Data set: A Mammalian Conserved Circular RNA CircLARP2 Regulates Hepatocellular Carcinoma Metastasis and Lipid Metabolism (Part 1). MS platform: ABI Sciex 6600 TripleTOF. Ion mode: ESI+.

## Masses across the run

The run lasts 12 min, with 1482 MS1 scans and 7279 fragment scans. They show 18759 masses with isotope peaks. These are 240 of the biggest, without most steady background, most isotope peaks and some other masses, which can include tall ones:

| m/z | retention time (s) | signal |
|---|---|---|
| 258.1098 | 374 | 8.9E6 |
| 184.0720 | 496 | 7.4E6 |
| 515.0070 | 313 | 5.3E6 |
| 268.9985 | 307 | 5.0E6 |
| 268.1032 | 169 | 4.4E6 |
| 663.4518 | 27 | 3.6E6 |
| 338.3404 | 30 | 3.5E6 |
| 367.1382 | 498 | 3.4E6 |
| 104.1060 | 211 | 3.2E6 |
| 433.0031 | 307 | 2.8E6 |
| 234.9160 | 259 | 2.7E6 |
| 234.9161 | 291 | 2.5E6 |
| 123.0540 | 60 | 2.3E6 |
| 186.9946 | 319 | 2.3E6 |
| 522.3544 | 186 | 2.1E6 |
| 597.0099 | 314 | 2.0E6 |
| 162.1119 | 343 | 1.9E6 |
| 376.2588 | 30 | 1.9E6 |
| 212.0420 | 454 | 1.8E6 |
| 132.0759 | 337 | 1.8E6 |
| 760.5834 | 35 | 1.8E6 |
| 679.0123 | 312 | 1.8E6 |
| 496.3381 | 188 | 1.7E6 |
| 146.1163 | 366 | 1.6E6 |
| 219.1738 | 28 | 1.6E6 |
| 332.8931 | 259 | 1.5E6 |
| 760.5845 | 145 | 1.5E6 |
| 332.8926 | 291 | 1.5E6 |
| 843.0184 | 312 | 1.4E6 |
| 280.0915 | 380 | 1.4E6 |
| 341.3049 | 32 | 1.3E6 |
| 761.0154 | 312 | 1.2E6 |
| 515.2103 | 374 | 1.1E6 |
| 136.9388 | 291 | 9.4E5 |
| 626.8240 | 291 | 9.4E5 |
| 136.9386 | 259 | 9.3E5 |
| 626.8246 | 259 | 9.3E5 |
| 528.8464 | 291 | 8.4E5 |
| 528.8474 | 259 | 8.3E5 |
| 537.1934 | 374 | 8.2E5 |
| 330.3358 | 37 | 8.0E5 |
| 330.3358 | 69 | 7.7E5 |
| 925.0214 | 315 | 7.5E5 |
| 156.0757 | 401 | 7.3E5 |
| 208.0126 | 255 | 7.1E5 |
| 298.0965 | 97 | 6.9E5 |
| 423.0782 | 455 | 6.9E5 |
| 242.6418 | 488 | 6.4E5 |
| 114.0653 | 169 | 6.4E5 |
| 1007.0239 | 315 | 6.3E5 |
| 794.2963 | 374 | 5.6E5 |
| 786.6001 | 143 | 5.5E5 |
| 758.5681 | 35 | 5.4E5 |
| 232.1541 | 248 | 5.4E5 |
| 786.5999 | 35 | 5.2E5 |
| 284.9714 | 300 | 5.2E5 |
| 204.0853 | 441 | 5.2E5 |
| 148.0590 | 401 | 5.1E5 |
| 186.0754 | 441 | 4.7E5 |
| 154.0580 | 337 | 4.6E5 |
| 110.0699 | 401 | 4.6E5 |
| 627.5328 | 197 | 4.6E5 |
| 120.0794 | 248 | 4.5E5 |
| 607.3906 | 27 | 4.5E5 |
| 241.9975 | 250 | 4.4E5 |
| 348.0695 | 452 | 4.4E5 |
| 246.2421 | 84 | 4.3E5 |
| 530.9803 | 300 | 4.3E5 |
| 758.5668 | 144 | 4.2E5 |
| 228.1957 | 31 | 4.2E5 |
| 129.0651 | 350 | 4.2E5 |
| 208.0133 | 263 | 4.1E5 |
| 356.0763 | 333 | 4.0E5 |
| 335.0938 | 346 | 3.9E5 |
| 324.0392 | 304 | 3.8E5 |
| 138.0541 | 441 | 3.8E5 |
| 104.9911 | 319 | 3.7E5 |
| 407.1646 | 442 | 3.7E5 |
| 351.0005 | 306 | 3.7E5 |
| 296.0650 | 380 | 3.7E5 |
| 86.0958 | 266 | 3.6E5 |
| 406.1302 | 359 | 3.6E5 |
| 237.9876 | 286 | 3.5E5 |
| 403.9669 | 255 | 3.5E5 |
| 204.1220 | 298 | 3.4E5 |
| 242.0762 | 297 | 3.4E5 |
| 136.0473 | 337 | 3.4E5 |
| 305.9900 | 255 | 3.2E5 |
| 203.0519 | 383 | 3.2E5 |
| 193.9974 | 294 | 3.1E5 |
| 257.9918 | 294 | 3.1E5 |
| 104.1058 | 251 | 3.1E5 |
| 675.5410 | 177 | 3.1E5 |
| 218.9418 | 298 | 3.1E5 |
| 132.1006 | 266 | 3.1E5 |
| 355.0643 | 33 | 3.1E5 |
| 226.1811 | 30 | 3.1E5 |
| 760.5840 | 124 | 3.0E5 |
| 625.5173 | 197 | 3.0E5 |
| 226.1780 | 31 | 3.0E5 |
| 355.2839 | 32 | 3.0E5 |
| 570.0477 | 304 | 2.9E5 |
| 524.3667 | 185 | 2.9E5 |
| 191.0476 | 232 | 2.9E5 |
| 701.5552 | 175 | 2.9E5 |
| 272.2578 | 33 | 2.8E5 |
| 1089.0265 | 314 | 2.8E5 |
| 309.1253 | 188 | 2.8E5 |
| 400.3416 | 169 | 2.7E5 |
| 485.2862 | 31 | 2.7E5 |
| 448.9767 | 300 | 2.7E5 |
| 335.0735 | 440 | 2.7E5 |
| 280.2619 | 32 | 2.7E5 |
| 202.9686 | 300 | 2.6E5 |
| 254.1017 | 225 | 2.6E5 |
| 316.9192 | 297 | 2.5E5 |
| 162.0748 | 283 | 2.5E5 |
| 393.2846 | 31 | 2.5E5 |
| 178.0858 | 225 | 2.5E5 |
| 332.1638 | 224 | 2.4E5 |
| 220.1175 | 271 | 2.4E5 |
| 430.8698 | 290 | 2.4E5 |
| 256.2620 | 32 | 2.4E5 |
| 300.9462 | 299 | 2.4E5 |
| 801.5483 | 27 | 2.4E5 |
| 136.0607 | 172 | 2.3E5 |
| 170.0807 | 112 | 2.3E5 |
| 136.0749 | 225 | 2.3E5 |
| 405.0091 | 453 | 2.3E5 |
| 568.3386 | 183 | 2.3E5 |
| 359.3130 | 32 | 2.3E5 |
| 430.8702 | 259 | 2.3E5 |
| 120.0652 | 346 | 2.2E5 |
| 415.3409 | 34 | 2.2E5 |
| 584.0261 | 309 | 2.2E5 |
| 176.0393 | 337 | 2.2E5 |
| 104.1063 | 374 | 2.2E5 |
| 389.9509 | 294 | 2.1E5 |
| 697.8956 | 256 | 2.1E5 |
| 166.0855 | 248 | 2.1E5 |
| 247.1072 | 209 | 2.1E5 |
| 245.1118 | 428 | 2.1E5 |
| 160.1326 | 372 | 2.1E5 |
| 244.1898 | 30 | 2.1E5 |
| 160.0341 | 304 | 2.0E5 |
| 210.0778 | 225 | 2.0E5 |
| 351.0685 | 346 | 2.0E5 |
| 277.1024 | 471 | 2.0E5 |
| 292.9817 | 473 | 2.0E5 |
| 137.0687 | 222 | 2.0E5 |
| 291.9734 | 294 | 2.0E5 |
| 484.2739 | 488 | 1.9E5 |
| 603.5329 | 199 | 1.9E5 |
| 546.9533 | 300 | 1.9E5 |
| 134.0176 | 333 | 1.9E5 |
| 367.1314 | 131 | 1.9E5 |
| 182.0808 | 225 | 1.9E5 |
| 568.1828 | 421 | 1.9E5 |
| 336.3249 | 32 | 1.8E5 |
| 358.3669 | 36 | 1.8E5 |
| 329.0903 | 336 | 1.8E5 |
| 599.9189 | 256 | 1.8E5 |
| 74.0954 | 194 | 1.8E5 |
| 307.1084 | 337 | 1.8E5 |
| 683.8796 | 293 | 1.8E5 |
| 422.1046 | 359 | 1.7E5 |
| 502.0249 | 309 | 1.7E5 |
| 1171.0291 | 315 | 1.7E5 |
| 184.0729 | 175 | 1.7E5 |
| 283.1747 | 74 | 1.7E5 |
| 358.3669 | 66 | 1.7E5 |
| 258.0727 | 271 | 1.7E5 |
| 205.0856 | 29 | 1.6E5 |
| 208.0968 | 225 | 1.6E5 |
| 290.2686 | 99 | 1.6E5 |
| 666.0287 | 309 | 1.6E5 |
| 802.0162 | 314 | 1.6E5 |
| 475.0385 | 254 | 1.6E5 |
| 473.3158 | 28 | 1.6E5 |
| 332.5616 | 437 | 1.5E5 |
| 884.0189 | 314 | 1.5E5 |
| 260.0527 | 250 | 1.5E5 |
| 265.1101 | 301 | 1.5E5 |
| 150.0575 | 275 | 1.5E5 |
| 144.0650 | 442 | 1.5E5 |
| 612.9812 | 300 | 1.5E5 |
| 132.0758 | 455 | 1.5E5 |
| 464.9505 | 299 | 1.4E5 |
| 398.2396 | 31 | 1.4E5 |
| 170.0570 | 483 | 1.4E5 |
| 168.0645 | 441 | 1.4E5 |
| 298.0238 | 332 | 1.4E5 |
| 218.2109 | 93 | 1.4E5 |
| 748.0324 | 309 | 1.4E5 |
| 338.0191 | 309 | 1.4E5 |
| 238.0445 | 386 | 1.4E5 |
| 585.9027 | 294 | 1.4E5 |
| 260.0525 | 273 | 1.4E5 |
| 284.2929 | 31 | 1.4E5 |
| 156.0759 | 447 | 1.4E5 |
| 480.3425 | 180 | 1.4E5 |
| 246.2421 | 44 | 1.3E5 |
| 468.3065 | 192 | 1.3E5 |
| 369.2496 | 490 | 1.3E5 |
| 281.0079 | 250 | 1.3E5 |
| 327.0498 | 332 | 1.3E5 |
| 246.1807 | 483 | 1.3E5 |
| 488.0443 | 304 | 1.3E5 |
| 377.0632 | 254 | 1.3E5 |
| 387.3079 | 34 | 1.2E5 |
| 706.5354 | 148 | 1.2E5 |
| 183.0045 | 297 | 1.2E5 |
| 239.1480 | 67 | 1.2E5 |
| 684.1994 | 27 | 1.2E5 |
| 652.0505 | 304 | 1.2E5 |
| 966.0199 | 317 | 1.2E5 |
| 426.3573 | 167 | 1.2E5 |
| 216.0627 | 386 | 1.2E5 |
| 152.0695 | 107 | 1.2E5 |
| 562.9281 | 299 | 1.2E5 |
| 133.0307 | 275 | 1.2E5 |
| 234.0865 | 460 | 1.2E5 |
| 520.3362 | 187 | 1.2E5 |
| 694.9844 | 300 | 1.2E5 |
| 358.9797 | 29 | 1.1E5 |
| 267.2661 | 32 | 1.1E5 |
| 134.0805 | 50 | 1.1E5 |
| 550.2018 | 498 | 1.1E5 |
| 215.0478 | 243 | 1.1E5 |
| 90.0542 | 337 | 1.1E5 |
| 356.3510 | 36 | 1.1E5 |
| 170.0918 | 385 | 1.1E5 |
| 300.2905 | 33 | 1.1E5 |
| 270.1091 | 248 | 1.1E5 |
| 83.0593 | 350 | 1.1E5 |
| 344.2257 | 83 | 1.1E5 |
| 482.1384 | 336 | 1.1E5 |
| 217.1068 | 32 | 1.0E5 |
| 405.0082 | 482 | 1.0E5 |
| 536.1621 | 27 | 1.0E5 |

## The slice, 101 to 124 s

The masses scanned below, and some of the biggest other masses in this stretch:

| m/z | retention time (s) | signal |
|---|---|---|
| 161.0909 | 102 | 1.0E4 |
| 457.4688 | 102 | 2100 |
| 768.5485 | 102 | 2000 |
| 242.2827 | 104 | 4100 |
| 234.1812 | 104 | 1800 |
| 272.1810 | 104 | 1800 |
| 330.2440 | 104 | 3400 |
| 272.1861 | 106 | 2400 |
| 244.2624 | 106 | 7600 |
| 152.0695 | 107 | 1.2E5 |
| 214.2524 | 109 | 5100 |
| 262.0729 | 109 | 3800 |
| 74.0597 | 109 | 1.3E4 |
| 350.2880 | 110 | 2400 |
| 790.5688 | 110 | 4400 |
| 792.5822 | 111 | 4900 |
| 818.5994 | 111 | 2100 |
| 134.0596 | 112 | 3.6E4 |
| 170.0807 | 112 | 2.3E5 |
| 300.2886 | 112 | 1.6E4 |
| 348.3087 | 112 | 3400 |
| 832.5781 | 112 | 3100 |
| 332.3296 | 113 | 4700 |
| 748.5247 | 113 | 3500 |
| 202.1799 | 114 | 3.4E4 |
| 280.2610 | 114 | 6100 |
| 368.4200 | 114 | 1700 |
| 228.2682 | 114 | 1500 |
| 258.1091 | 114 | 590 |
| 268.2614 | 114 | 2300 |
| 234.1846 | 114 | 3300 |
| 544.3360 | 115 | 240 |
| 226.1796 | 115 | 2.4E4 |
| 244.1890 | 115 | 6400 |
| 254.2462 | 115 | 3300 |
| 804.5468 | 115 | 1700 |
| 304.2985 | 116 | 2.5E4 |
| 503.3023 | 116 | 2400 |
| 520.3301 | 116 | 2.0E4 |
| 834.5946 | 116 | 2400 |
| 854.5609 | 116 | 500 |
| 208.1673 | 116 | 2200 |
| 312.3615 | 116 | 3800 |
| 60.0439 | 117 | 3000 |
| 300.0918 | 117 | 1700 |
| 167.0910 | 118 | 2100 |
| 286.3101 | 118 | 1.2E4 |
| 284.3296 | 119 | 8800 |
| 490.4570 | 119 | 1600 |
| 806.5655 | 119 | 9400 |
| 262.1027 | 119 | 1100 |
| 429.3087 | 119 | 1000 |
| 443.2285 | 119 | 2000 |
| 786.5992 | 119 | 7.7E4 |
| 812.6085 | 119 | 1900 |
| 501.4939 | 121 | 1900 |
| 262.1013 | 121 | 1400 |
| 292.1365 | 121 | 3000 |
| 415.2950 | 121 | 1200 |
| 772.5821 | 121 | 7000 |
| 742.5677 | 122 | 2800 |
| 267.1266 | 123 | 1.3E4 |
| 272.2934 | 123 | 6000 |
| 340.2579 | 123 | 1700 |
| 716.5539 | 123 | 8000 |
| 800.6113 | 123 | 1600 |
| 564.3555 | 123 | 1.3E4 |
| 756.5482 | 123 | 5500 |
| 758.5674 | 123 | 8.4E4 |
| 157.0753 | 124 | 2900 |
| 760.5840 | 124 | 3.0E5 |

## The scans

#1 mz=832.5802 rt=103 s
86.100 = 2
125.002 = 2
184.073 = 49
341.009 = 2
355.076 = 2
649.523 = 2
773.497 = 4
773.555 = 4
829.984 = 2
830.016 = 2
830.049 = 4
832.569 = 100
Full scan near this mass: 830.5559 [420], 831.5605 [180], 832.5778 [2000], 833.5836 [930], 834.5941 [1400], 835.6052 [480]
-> PC 40:7, C48H82NO8P, [M+H]+; phosphatidylcholine by its class-specific fragments. Sum composition; the individual chains are not resolved.
Assigned peaks:
- m/z 184.073 C5H15NO4P+
- m/z 649.523 C43H69O4+

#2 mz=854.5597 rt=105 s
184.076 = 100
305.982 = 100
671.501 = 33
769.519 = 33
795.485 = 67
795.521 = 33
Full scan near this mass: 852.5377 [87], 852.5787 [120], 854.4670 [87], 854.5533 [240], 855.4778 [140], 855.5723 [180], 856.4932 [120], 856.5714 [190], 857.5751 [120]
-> Appears at about the same time as scan 1, and the two masses fit one molecule, C48H82NO8P, as [M+H]+ there and [M+Na]+ here. The ion is then C48H82NNaO8P+.
Assigned peaks:
- m/z 184.076 C12H10NO+

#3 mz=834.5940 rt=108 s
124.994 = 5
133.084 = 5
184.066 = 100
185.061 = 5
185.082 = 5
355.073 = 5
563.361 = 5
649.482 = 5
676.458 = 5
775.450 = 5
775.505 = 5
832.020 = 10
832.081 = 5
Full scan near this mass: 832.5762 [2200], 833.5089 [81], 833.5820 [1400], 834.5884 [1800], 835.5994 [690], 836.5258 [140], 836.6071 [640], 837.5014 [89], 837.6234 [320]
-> Best ion formula, uncertain: C48H85NO8P+. A better scan would help confirm this.

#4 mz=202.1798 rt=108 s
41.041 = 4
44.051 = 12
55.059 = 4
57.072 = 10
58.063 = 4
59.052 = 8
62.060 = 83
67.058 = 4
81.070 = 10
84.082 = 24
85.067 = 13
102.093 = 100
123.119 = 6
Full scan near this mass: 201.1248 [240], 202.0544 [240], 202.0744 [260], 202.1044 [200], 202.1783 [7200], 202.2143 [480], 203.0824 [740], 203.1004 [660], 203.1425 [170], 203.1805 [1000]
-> 4-Hydroxy-1-(2-hydroxyethyl)-2,2,6,6-tetramethylpiperidine, C11H23NO2, [M+H]+, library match (level 2). SMILES CC1(C)CC(O)CC(C)(C)N1CCO.
Assigned peaks:
- m/z 62.060 C2H8NO+
- m/z 81.070 C6H9+
- m/z 84.082 C5H10N+ tetrahydropyridinium (piperidine type)
- m/z 102.093 C5H12NO+

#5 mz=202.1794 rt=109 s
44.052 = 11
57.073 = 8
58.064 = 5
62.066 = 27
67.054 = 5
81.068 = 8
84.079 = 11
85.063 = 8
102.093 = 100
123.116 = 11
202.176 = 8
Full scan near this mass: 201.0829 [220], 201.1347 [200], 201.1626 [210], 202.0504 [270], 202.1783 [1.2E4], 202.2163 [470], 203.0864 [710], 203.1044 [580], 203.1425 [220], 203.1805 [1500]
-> Tentatively 4-Hydroxy-1-(2-hydroxyethyl)-2,2,6,6-tetramethylpiperidine, CC1(C)CC(O)CC(C)(C)N1CCO (C11H23NO2, [M+H]+). (p = 0.69). Likely class: Piperidines.
Structure candidates for C11H23NO2 [M+H]+, most likely first:
- 4-Hydroxy-1-(2-hydroxyethyl)-2,2,6,6-tetramethylpiperidine, CC1(C)CC(O)CC(C)(C)N1CCO, p=69%
- 1-(2-hydroxyethyl)-2,2,5,5-tetramethylpiperidin-4-ol, CC1(C)CN(CCO)C(C)(C)CC1O, p=6%
- 1-(2-hydroxyethyl)-2,2,5,6-tetramethylpiperidin-4-ol, CC1C(O)CC(C)(C)N(CCO)C1C, p=5%
- none of these, p=20%
Assigned peaks:
- m/z 58.064 C3H8N+
- m/z 67.054 C5H7+
- m/z 81.068 C6H9+
- m/z 84.079 C5H10N+
- m/z 102.093 C5H12NO+
- m/z 123.116 C9H15+

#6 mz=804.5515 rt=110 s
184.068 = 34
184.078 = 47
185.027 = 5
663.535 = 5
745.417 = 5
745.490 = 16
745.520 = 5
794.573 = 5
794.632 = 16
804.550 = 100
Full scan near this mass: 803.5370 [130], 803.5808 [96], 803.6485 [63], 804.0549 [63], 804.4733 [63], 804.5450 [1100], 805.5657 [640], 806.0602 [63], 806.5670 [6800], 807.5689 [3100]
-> Best ion formula, uncertain: C46H79NO8P+. A better scan would help confirm this.

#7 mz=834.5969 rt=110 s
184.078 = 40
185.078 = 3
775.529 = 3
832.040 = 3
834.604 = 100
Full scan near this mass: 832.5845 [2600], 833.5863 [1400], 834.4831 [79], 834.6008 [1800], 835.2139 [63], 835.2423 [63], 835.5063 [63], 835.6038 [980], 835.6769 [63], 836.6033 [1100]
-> Ion formula C48H85NO8P+; adduct and structure open.

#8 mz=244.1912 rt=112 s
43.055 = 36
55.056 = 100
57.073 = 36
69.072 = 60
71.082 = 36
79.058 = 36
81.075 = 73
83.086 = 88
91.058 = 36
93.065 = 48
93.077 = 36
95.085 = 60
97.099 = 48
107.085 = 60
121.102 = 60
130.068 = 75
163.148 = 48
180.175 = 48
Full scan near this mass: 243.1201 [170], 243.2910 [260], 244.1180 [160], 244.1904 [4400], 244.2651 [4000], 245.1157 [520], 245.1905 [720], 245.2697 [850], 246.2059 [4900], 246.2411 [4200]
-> Likely formula C13H25NO3 ([M+H]+, ion C13H26NO3+). Much of the strong signal is not assigned to this ion. The spectrum may be mixed.

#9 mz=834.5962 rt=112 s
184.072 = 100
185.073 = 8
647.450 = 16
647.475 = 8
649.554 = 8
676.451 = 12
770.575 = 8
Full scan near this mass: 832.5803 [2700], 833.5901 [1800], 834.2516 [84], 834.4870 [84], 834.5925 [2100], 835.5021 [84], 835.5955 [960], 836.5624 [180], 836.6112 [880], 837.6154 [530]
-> [M+H]+ of PC 40:6, C48H84NO8P (rule-based lipid annotation).
Assigned peaks:
- m/z 184.072 C5H15NO4P+
- m/z 770.575 C43H81NO8P+ (loss of C5H4)

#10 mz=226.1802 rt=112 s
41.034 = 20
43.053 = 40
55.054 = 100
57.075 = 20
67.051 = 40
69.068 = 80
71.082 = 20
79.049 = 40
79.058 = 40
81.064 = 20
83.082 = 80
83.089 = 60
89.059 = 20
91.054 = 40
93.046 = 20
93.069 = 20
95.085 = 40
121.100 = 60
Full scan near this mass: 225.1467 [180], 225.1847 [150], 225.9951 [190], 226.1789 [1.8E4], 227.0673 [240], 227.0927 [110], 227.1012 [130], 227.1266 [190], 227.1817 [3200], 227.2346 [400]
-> Best ion formula, uncertain: C13H24NO2+. Much of the strong signal is not assigned to this ion.

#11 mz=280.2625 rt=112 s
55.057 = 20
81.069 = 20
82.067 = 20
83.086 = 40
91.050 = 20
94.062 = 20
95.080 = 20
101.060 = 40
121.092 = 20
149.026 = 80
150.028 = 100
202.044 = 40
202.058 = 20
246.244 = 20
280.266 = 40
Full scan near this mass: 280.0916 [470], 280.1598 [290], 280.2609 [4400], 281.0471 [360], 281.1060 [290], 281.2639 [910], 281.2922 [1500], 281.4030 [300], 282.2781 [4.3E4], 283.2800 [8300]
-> Best ion formula, uncertain: C18H34NO+. The call may need more than this one scan. Much of the strong signal is not assigned to this ion.

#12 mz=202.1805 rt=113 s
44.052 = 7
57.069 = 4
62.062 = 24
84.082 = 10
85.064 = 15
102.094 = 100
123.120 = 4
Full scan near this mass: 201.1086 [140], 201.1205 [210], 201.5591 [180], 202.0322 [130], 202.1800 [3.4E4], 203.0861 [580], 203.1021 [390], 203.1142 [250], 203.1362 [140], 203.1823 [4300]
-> Ion formula C11H24NO2+; adduct and structure open. A better scan would help confirm this. Much of the strong signal is not assigned to this ion.

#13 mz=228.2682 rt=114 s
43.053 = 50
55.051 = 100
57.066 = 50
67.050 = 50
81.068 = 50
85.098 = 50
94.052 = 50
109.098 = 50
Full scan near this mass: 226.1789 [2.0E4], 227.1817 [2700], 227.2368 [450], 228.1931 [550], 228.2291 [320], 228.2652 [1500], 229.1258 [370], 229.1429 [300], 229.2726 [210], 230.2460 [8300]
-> Best ion formula, uncertain: C15H34N+. Much of the strong signal is not assigned to this ion. The spectrum may be mixed.

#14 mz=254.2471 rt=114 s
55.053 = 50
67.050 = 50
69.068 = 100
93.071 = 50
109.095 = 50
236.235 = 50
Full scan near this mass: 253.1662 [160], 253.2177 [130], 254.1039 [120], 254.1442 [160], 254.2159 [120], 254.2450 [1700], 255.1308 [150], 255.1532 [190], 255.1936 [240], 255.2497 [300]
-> Best ion formula, uncertain: C16H32NO+.

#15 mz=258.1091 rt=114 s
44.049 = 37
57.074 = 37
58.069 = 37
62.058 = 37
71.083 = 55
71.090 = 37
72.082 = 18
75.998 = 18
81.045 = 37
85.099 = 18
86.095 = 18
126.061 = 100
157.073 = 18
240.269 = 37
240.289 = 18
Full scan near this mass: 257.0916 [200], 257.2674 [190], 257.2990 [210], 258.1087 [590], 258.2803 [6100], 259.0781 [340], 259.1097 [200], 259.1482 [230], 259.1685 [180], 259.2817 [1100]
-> Small ions: 81.045 C4H5N2+, 72.082 C4H10N+, 44.049 C2H6N+. The spectrum may be mixed.

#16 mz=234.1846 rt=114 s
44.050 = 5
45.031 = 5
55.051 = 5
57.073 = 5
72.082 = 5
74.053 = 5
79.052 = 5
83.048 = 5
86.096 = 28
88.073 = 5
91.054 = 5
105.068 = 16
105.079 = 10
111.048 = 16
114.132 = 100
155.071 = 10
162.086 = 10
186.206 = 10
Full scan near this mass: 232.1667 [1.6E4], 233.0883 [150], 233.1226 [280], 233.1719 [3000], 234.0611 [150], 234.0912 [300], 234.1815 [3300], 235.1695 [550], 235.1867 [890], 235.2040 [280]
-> Best ion formula, uncertain: C15H24NO+. Much of the strong signal is not assigned to this ion.

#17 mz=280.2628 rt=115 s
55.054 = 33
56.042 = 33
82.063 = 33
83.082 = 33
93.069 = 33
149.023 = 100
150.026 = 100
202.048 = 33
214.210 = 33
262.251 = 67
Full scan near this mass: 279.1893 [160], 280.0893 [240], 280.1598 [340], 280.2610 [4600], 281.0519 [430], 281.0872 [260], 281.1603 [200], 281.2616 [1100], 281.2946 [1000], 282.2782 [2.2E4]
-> Best ion formula, uncertain: C18H34NO+. The call may need more than this one scan. Much of the strong signal is not assigned to this ion.

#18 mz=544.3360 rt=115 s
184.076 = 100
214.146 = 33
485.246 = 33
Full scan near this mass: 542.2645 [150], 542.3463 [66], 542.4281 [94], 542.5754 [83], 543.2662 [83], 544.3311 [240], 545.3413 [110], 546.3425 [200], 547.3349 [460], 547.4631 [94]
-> Best ion formula, uncertain: C28H51NO7P+. A better scan would help confirm this. (p = 0.84).
Assigned peaks:
- m/z 184.076 C12H10NO+

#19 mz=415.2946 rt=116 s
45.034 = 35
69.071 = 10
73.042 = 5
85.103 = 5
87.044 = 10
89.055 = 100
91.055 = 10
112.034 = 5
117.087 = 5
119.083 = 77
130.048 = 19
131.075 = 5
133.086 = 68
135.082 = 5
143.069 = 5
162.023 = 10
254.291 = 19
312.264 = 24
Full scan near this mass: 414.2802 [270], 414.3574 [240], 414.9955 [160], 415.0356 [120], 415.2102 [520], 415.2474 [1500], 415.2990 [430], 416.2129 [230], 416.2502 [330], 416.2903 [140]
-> Small ions: 91.055 C7H7+, 87.044 C4H7O2+, 69.071 C5H9+, 45.034 C2H5O+.

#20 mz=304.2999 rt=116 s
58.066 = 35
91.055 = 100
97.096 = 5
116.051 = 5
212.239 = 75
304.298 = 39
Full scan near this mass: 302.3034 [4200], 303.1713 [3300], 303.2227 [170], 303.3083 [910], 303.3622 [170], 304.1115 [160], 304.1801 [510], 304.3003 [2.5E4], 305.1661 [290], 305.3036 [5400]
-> [M]+ of C21H38N: Benzododecinium, CCCCCCCCCCCC[N+](C)(C)Cc1ccccc1, or an isomer much like it. (p = 0.95).
Assigned peaks:
- m/z 58.066 C3H8N+
- m/z 91.055 C7H7+
- m/z 212.239 C14H30N+ (loss of C7H8)
- m/z 304.298 C21H38N+ (precursor)

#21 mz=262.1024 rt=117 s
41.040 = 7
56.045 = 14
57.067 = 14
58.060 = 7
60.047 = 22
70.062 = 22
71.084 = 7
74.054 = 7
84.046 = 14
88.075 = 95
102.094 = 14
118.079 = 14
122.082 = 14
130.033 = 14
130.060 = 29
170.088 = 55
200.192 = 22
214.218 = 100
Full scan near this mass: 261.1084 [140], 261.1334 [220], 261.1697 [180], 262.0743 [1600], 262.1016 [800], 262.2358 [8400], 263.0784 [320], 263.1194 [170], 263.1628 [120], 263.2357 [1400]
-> Small ions: 88.075 C4H10NO+, 84.046 C4H6NO+, 71.084 C5H11+, 41.040 C3H5+. The spectrum may be mixed.

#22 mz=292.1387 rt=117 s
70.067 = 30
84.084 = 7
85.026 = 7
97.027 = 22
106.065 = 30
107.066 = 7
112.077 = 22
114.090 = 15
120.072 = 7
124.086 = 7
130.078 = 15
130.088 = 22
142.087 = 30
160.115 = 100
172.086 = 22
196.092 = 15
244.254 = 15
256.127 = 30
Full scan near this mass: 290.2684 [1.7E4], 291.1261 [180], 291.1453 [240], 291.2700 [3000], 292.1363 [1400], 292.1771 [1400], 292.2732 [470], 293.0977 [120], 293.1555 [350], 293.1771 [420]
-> Small ions: 142.087 C7H12NO2+, 130.088 C6H12NO2+, 112.077 C6H10NO+. The spectrum may be mixed.

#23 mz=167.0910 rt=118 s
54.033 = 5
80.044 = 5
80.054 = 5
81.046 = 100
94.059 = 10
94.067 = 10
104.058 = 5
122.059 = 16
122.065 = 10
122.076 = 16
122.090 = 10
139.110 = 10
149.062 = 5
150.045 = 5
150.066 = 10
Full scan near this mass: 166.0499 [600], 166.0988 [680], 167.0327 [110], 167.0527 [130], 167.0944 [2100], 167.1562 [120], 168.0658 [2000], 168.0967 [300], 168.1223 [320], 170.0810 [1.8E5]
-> Best ion formula, uncertain: C7H11N4O+. A better scan would help confirm this. (p = 0.73).
Structure candidates for C7H10N4O [M+H]+, most likely first:
- 4-amino-5-formamidomethyl-2-methylpyrimidine, Cc1ncc(CNC=O)c(N)n1, p=40%
- none of these, p=60%
Assigned peaks:
- m/z 54.033 C3H4N+
- m/z 81.046 C4H5N2+ (loss of C3H6N2O)
- m/z 150.066 C7H8N3O+ (loss of NH3)

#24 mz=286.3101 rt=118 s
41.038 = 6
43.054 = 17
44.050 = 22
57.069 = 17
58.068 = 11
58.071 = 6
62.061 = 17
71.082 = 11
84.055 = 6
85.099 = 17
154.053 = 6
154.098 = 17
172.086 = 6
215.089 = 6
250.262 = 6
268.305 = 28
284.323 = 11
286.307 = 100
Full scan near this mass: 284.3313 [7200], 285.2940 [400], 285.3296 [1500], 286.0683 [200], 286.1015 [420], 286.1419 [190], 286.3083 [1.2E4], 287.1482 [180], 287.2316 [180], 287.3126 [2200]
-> Small ions: 62.061 C2H8NO+, 57.069 C4H9+, 44.050 C2H6N+, 43.054 C3H7+, 41.038 C3H5+.

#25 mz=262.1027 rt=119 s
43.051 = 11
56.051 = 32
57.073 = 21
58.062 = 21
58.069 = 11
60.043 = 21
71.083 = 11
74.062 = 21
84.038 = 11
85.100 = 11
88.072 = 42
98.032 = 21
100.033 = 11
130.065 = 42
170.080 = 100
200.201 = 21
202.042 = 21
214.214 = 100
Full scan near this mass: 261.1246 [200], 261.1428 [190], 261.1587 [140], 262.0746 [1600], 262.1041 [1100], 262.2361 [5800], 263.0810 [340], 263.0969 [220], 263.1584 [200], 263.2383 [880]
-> Best ion formula, uncertain: C9H16N3O6+. The call may need more than this one scan. Much of the strong signal is not assigned to this ion. The spectrum may be mixed.

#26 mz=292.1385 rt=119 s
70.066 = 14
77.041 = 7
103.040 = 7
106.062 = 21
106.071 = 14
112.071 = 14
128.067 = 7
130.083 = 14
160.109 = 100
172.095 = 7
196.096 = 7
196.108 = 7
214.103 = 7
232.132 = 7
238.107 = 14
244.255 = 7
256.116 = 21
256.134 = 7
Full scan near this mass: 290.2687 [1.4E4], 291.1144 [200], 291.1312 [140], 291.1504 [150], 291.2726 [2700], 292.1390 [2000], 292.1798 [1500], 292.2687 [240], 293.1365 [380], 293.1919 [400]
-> Losses from the precursor: 2 H2O to 256.116, 3 H2O to 238.107. Small ions: 70.066 C4H8N+. Tentative formulas, best first: C12H22NO7+, score 0.34.

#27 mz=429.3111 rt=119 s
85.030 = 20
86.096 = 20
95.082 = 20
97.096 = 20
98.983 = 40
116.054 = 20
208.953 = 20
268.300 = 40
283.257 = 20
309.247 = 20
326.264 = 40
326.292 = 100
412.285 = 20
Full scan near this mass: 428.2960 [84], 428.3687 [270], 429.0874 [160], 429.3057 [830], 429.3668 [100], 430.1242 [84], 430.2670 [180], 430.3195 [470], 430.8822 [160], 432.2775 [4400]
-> Losses from the precursor: NH3 to 412.285. Small ions: 86.096 C5H12N+.

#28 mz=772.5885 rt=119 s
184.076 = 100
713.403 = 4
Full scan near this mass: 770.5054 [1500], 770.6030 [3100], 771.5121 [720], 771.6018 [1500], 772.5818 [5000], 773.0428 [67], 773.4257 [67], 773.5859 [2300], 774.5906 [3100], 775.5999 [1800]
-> Best ion formula, uncertain: C43H83NO8P+.
Assigned peaks:
- m/z 184.076 C12H10NO+

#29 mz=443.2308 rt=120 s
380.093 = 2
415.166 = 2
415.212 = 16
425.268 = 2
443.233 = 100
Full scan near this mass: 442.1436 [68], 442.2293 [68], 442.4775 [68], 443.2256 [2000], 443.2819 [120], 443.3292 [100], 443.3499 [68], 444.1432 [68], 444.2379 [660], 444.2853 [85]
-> Best ion formula, uncertain: C28H31N2O3+. (p = 0.51).
Structure candidates for C28H30N2O3 [M+H]+, most likely first:
- Rhodamine B, CCN(CC)c1ccc2c(-c3ccccc3C(=O)[O-])c3ccc(=[N+](CC)CC)cc-3oc2c1, p=19%
- none of these, p=81%

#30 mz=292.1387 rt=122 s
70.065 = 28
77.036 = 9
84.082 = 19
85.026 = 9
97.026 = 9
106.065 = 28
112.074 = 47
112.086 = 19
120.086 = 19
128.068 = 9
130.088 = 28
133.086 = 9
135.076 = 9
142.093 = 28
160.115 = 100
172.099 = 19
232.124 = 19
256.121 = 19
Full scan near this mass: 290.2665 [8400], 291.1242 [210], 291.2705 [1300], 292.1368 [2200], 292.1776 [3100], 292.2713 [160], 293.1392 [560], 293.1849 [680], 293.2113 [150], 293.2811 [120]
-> Losses from the precursor: C6H12O6 to 112.074. Small ions: 106.065 C7H8N+, 84.082 C5H10N+, 70.065 C4H8N+. The spectrum may be mixed.

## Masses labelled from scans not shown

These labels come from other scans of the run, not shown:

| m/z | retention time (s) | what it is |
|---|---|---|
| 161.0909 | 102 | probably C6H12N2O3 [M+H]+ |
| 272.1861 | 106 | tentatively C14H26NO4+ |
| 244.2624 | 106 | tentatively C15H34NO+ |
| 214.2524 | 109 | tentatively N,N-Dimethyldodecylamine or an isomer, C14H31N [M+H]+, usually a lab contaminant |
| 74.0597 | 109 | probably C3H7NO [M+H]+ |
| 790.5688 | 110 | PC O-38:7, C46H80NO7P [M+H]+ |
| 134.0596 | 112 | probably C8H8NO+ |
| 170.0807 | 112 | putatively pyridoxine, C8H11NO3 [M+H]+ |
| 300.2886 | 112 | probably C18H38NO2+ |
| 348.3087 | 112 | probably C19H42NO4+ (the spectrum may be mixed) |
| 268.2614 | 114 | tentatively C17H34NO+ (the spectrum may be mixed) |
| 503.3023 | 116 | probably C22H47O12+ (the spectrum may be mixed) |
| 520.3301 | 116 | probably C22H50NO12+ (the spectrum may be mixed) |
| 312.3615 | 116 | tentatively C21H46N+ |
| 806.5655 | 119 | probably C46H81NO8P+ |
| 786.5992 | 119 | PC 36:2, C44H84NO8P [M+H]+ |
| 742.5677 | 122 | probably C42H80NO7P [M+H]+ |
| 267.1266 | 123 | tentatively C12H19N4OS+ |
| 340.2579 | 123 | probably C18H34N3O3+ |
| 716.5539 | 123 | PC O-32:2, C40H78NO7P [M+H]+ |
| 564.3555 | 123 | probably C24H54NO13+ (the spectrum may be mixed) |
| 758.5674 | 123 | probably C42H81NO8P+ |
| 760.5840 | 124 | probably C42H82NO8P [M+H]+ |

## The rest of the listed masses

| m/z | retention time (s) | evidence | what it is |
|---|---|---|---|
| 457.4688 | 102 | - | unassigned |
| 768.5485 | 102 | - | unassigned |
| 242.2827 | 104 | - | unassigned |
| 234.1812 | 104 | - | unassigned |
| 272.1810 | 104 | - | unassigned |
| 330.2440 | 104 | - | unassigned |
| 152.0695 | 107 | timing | probably [M+H-H2O]+ of the molecule that gives 170.0807 (putatively pyridoxine) |
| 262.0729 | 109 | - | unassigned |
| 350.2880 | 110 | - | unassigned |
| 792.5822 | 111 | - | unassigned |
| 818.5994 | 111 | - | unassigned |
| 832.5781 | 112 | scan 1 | PC 40:7, C48H82NO8P [M+H]+ |
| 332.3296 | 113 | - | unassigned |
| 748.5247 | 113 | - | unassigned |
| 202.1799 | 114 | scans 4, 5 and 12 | putatively 4-Hydroxy-1-(2-hydroxyethyl)-2,2,6,6-tetramethylpiperidine, C11H23NO2 [M+H]+, usually a lab contaminant |
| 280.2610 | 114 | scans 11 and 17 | tentatively C18H34NO+ (the spectrum may be mixed) |
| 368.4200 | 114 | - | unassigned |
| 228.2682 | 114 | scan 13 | tentatively C15H34N+ (the spectrum may be mixed) |
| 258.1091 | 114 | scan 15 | unassigned |
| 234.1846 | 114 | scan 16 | tentatively C15H24NO+ (the spectrum may be mixed) |
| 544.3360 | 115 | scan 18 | tentatively C28H51NO7P+ |
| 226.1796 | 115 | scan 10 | tentatively C13H24NO2+ (the spectrum may be mixed) |
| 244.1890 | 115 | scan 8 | probably C13H25NO3 [M+H]+ (the spectrum may be mixed) |
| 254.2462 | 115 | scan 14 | tentatively C16H32NO+ |
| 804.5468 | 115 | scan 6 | tentatively C46H79NO8P+ |
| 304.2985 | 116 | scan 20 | Benzododecinium or an isomer, C21H38N [M]+, usually a lab contaminant |
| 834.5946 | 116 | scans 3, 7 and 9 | PC 40:6, C48H84NO8P [M+H]+ |
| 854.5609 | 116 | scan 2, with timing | probably [M+Na]+ of the molecule that gives 832.5781 (PC 40:7) |
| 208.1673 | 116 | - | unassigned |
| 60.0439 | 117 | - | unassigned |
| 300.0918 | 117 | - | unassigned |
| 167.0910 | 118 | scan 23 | tentatively C7H11N4O+ |
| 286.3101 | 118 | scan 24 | unassigned |
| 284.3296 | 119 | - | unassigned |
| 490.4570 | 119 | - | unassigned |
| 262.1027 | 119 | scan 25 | tentatively C9H16N3O6+ (the spectrum may be mixed) |
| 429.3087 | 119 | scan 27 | unassigned |
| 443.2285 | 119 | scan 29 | tentatively C28H31N2O3+ |
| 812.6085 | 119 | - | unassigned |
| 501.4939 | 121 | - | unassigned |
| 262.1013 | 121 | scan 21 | unassigned |
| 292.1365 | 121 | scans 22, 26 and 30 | unassigned |
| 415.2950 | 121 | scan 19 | unassigned |
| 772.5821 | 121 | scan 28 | tentatively C43H83NO8P+ |
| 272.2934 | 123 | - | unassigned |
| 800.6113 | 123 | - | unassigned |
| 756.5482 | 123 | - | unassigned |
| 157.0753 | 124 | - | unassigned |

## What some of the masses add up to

- At 112 s, 2 masses probably come from one molecule, PC 40:7 (C48H82NO8P): 832.5781 [M+H]+ and 854.5609 [M+Na]+.
- At 112 s, 2 masses probably come from one molecule, putatively pyridoxine (C8H11NO3): 170.0807 [M+H]+ and 152.0695 [M+H-H2O]+.